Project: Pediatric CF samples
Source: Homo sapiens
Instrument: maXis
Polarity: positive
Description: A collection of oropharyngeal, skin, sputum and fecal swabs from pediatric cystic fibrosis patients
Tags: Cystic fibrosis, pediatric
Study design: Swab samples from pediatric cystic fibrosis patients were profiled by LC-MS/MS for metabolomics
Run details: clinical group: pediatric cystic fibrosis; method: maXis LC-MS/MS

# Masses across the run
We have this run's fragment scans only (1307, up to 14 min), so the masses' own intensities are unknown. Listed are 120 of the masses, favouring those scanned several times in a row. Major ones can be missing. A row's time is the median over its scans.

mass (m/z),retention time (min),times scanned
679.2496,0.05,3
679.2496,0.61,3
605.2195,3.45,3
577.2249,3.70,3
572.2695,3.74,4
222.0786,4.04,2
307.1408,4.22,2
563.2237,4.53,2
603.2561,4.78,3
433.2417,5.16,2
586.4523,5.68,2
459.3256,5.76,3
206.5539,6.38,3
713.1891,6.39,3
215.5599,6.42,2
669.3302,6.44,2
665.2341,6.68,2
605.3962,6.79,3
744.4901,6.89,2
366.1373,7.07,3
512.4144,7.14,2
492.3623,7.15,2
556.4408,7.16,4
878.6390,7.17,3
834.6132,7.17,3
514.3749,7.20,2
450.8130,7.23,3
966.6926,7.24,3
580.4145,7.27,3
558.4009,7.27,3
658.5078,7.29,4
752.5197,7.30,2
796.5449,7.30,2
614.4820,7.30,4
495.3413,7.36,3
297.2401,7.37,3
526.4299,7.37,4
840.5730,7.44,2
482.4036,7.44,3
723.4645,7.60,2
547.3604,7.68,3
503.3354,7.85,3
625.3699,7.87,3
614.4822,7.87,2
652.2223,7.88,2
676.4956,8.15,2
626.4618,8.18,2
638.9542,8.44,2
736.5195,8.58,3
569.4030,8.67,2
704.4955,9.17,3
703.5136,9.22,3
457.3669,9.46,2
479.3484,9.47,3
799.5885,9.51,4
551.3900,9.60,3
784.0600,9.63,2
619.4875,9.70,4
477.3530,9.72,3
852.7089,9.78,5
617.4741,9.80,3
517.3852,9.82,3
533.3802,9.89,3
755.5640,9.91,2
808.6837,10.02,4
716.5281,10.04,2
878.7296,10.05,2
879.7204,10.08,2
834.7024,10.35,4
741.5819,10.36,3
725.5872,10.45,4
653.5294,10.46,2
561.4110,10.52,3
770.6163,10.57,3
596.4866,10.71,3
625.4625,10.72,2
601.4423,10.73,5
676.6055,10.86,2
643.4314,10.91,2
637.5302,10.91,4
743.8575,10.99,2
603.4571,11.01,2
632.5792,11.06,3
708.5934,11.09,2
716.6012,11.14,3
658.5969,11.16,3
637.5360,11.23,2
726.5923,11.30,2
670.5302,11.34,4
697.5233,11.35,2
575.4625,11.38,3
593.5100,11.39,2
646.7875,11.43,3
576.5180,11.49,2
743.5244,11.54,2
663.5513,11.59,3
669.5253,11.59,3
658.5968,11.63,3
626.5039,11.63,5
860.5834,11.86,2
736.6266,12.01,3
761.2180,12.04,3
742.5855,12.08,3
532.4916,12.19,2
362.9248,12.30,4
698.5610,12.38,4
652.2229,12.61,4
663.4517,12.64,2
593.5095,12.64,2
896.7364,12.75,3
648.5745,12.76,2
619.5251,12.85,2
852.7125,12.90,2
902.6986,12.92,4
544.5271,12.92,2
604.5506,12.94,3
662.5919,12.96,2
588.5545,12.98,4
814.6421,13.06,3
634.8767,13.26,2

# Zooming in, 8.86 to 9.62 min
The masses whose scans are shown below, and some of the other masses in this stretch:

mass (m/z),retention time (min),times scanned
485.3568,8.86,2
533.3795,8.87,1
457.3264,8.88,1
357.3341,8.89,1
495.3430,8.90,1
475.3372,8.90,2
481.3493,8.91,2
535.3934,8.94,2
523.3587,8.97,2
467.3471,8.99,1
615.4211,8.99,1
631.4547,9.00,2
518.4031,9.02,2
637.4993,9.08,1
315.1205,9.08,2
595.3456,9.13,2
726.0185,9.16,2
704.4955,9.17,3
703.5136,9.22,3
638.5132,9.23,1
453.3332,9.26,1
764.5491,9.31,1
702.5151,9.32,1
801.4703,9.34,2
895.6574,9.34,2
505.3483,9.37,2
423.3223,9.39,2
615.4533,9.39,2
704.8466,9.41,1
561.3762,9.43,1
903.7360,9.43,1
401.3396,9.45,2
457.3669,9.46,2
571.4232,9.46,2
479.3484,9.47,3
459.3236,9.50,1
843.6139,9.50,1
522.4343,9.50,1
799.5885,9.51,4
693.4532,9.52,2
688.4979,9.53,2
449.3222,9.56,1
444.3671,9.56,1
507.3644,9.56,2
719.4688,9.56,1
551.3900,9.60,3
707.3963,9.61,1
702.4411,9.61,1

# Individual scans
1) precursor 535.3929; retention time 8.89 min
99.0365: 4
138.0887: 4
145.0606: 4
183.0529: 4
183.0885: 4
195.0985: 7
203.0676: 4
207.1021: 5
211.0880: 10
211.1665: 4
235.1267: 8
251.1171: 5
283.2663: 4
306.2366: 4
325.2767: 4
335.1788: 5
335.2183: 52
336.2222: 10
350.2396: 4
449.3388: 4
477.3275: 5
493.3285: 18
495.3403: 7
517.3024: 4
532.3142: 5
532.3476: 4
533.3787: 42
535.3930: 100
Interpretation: Fragments with one fitting formula: 145.0606 C5H9N2O3+.

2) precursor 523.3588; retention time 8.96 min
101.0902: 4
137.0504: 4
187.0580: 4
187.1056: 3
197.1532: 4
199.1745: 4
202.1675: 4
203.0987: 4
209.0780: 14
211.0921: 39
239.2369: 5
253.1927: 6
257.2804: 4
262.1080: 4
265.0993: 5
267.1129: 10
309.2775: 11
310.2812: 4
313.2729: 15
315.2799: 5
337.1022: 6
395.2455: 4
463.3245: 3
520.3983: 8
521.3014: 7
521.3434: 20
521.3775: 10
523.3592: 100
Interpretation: Composition C28H52NaO7+; not identified further. A better scan would help confirm this.

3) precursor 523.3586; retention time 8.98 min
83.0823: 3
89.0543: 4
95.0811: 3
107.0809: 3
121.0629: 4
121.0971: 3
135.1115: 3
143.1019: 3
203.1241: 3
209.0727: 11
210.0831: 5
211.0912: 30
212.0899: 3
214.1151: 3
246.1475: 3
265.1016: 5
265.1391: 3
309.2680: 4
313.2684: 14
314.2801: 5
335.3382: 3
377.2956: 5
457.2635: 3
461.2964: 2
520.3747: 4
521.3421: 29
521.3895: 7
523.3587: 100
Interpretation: Composition C28H52NaO7+; not identified further. A better scan would help confirm this.

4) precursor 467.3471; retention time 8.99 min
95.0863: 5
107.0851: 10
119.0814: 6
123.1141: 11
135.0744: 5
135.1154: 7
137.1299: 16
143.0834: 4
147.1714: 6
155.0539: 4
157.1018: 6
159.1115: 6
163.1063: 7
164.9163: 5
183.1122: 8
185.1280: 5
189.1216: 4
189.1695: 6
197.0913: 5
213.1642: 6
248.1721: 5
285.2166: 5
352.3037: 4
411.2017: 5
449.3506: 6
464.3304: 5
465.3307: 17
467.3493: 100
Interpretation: Fragments with one fitting formula: 119.0814 C4H11N2O2+, 107.0851 C8H11+.

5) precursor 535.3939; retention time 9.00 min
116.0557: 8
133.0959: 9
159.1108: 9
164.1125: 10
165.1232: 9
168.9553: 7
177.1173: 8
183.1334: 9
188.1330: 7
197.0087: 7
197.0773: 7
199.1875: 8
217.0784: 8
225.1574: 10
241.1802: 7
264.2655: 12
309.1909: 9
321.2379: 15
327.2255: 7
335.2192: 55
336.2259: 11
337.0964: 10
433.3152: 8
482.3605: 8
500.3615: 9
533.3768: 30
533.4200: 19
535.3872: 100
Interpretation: Fragments with one fitting formula: 165.1232 C6H17N2O3+, 133.0959 C5H13N2O2+.

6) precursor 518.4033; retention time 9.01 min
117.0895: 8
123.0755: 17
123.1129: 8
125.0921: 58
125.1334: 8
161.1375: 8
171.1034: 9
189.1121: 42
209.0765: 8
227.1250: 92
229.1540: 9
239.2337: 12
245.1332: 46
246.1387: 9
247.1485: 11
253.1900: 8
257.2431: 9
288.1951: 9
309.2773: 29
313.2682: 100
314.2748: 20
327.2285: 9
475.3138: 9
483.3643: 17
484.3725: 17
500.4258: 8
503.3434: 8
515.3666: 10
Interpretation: Ion formula probably C28H56NO7+. Much of the strong signal is not assigned to this ion.

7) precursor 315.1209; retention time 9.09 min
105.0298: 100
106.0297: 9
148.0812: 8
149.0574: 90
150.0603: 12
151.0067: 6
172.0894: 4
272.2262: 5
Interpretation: Composition C18H19O5+; not identified further. A better scan would help confirm this. Much of the strong signal is not assigned to this ion.

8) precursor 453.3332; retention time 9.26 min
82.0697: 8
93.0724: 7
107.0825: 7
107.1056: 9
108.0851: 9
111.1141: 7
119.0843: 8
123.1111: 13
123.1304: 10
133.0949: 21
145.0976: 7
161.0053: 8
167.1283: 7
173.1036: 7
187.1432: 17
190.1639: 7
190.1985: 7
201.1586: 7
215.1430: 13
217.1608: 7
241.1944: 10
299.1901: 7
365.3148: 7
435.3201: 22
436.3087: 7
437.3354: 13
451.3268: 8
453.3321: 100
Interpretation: Fragments with one fitting formula: 167.1283 C8H15N4+, 119.0843 C9H11+.

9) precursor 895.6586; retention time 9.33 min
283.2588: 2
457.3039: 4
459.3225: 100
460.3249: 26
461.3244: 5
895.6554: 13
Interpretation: Ion formula probably C60H88NaO4+.
Peak assignments:
- 895.6554: precursor
- 457.3039: C30H42NaO2+

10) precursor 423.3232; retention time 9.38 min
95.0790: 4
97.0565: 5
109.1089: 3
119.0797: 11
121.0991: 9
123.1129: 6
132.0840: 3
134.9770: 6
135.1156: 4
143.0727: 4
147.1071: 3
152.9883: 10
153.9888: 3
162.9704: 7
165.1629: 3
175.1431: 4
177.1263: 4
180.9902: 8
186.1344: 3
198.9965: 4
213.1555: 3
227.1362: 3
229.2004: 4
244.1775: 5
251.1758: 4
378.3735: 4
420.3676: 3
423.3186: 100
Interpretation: Fragments with one fitting formula: 165.1629 C12H21+, 135.1156 C10H15+.

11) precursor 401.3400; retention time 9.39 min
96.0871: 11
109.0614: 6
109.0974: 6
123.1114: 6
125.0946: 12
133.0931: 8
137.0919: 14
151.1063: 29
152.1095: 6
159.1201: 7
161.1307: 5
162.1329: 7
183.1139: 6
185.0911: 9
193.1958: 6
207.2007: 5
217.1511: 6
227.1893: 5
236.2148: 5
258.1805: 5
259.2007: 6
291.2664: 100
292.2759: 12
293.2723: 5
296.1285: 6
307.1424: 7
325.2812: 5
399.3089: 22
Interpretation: Composition C27H45O2+; not identified further.
Possible structures (probability):
- alfacalcidol, C=C1C(=CC=C2CCCC3(C)C2CCC3C(C)CCCC(C)C)CC(O)CC1O as [M+H]+, p=0.31
- Gefarnate, CC(C)=CCCC(C)=CCCC(C)=CCCC(=O)OCC=C(C)CCC=C(C)C as [M+H]+, p=0.09
- 7alpha,25-dihydroxycholesterol, CC(CCCC(C)(C)O)C1CCC2C3C(O)C=C4CC(O)CCC4(C)C3CCC12C as [M+H-H2O]+, p=0.05
- cholest-5-ene-3beta,7alpha,26-triol, CC(CO)CCCC(C)C1CCC2C3C(O)C=C4CC(O)CCC4(C)C3CCC12C as [M+H-H2O]+, p=0.04
- not listed, p=0.51
Peak assignments:
- 291.2664: C20H35O+ (loss of C7H10O)

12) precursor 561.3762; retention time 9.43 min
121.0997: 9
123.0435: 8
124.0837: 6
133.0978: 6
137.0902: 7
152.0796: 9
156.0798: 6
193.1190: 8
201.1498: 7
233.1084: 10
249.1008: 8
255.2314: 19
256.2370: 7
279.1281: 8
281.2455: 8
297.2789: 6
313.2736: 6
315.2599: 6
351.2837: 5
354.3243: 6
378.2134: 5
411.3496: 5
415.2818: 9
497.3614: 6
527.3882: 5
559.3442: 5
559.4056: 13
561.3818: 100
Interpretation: Precursor loses H2S to 527.3882, CH2O2 + H2O to 497.3614. Fragments with one fitting formula: 156.0798 C11H10N+.

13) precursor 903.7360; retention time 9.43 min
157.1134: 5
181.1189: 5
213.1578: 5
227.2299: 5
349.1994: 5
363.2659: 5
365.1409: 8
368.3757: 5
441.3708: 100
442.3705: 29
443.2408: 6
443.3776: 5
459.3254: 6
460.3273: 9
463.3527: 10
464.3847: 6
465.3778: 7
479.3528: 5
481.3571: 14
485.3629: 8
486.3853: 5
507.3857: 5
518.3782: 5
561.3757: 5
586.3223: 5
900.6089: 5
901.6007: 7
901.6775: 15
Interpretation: Ion formula probably C54H99N2O8+.
Peak assignments:
- 561.3757: C33H53O7+
- 507.3857: C27H55O8+
- 485.3629: C31H49O4+
- 481.3571: C34H45N2+
- 465.3778: C25H53O7+
- 463.3527: C27H47N2O4+
- 460.3273: C24H46NO7+
- 459.3254: C32H43O2+
- 443.2408: C26H35O6+
- 441.3708: C30H49O2+
- 363.2659: C26H35O+
- 349.1994: C20H29O5+

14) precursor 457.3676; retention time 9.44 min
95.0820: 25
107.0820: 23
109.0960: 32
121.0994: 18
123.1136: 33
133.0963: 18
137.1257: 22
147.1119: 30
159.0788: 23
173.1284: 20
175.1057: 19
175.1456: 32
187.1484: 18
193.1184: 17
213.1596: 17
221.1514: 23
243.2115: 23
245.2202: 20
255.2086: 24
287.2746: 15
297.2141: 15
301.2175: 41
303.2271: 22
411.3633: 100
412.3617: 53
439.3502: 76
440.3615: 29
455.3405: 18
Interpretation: Composition C30H49O3+; not identified further. Much of the strong signal is not assigned to this ion.

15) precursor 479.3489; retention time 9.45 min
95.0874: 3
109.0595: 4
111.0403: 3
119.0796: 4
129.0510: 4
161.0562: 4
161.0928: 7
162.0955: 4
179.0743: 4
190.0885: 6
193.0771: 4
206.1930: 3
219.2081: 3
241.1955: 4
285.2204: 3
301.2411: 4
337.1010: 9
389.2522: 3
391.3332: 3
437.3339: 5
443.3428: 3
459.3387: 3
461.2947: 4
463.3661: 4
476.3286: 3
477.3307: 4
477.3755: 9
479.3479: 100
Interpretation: Ion formula probably C30H48NaO3+. A better scan would help confirm this.

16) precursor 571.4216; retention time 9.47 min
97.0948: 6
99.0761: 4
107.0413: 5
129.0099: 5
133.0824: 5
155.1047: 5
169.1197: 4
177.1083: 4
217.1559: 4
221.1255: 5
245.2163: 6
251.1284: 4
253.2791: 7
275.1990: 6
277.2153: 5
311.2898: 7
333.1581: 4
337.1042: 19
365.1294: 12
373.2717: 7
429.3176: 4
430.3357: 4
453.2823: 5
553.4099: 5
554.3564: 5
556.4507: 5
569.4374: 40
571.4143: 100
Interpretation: Precursor loses H2O to 553.4099.

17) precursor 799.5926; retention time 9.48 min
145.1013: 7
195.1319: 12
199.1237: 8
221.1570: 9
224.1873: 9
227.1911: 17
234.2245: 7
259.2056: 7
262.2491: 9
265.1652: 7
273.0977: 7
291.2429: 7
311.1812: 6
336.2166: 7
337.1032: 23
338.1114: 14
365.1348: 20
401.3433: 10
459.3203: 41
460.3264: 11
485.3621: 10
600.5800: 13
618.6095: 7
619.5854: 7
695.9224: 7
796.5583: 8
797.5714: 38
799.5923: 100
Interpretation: Ion formula probably C44H84N2O8P+. This ion alone may not settle the call.
Peak assignments:
- 799.5923: precursor
- 619.5854: C36H80N2O3P+ (loss of C8H4O5)
- 336.2166: C19H30NO4+
- 273.0977: C11H18N2O4P+
- 259.2056: C18H27O+
- 145.1013: C11H13+

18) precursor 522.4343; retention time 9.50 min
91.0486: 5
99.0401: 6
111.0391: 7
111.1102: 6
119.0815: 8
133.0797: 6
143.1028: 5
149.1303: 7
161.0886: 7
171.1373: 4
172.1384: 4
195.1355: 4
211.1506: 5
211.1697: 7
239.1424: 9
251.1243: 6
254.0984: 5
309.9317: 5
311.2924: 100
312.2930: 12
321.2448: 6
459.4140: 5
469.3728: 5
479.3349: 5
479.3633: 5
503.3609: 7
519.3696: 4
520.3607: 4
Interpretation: Composition C28H60NO7+; not identified further. A better scan would help confirm this. Much of the strong signal is not assigned to this ion.

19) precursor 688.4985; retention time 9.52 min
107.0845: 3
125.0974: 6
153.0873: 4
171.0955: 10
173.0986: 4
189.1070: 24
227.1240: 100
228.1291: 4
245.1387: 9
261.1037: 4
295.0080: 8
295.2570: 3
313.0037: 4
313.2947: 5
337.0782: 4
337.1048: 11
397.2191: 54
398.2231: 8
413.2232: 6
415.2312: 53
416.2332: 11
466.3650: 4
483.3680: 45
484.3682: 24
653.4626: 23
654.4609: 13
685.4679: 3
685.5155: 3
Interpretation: Composition C37H70NO10+; not identified further. Much of the strong signal is not assigned to this ion.

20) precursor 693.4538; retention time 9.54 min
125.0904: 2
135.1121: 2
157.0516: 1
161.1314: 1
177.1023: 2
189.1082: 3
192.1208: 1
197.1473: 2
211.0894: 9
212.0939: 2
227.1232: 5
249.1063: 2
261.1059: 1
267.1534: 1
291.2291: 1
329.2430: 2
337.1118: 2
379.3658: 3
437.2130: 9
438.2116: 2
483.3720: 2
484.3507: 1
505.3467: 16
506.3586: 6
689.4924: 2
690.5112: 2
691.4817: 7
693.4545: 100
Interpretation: Composition C37H66NaO10+; not identified further. A better scan would help confirm this.

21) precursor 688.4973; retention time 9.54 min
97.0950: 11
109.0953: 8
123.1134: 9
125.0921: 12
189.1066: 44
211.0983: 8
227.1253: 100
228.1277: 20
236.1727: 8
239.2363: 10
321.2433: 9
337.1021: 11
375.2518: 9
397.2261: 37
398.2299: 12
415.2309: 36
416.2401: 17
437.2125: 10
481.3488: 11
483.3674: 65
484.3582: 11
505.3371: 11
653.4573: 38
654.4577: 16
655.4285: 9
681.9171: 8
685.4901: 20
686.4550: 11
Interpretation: Composition C37H70NO10+; not identified further. A better scan would help confirm this.

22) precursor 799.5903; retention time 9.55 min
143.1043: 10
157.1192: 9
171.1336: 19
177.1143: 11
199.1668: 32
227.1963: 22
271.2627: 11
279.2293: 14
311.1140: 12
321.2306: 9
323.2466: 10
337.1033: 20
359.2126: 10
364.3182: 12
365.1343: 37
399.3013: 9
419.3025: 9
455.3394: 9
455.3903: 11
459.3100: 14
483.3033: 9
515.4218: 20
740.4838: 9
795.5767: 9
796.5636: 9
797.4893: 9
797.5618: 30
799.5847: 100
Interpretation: Not annotated.

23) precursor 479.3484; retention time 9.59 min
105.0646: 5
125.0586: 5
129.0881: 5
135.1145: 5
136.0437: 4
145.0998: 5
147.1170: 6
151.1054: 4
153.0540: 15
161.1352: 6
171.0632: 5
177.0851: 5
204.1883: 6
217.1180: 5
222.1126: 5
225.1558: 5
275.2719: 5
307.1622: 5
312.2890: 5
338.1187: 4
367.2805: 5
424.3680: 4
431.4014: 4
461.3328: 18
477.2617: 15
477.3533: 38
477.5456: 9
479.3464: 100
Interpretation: Ion formula probably C30H48NaO3+. This ion alone may not settle the call.

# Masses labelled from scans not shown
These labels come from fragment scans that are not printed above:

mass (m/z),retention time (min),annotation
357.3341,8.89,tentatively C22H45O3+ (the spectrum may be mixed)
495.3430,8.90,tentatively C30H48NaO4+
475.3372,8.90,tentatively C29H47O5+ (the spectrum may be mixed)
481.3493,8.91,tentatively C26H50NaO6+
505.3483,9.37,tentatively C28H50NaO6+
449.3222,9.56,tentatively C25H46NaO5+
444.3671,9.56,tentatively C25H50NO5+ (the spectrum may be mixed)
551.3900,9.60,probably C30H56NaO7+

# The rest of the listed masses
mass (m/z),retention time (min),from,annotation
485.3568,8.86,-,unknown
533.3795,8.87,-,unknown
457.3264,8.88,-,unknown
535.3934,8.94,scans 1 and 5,unknown
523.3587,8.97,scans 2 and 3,probably C28H52NaO7+
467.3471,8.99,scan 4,unknown
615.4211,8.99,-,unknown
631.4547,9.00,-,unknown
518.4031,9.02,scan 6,tentatively C28H56NO7+ (the spectrum may be mixed)
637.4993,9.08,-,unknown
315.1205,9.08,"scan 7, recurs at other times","probably C18H19O5+ (the spectrum may be mixed) (perhaps background, or a peak's tail)"
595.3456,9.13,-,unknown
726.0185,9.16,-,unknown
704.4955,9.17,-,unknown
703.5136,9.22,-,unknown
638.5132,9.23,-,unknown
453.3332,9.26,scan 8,unknown
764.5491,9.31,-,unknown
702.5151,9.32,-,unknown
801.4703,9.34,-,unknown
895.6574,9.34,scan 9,tentatively C60H88NaO4+
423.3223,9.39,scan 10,unknown
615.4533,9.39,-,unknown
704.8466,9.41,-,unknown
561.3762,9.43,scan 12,unknown
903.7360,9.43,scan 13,tentatively C54H99N2O8+
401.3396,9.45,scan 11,C27H45O2+
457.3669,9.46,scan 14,probably C30H49O3+ (the spectrum may be mixed)
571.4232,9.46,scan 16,unknown
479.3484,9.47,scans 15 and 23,tentatively C30H48NaO3+
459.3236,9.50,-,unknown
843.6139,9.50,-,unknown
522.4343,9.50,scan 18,probably C28H60NO7+ (the spectrum may be mixed)
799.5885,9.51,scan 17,tentatively C44H84N2O8P+
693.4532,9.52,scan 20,probably C37H66NaO10+
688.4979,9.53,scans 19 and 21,probably C37H70NO10+ (the spectrum may be mixed)
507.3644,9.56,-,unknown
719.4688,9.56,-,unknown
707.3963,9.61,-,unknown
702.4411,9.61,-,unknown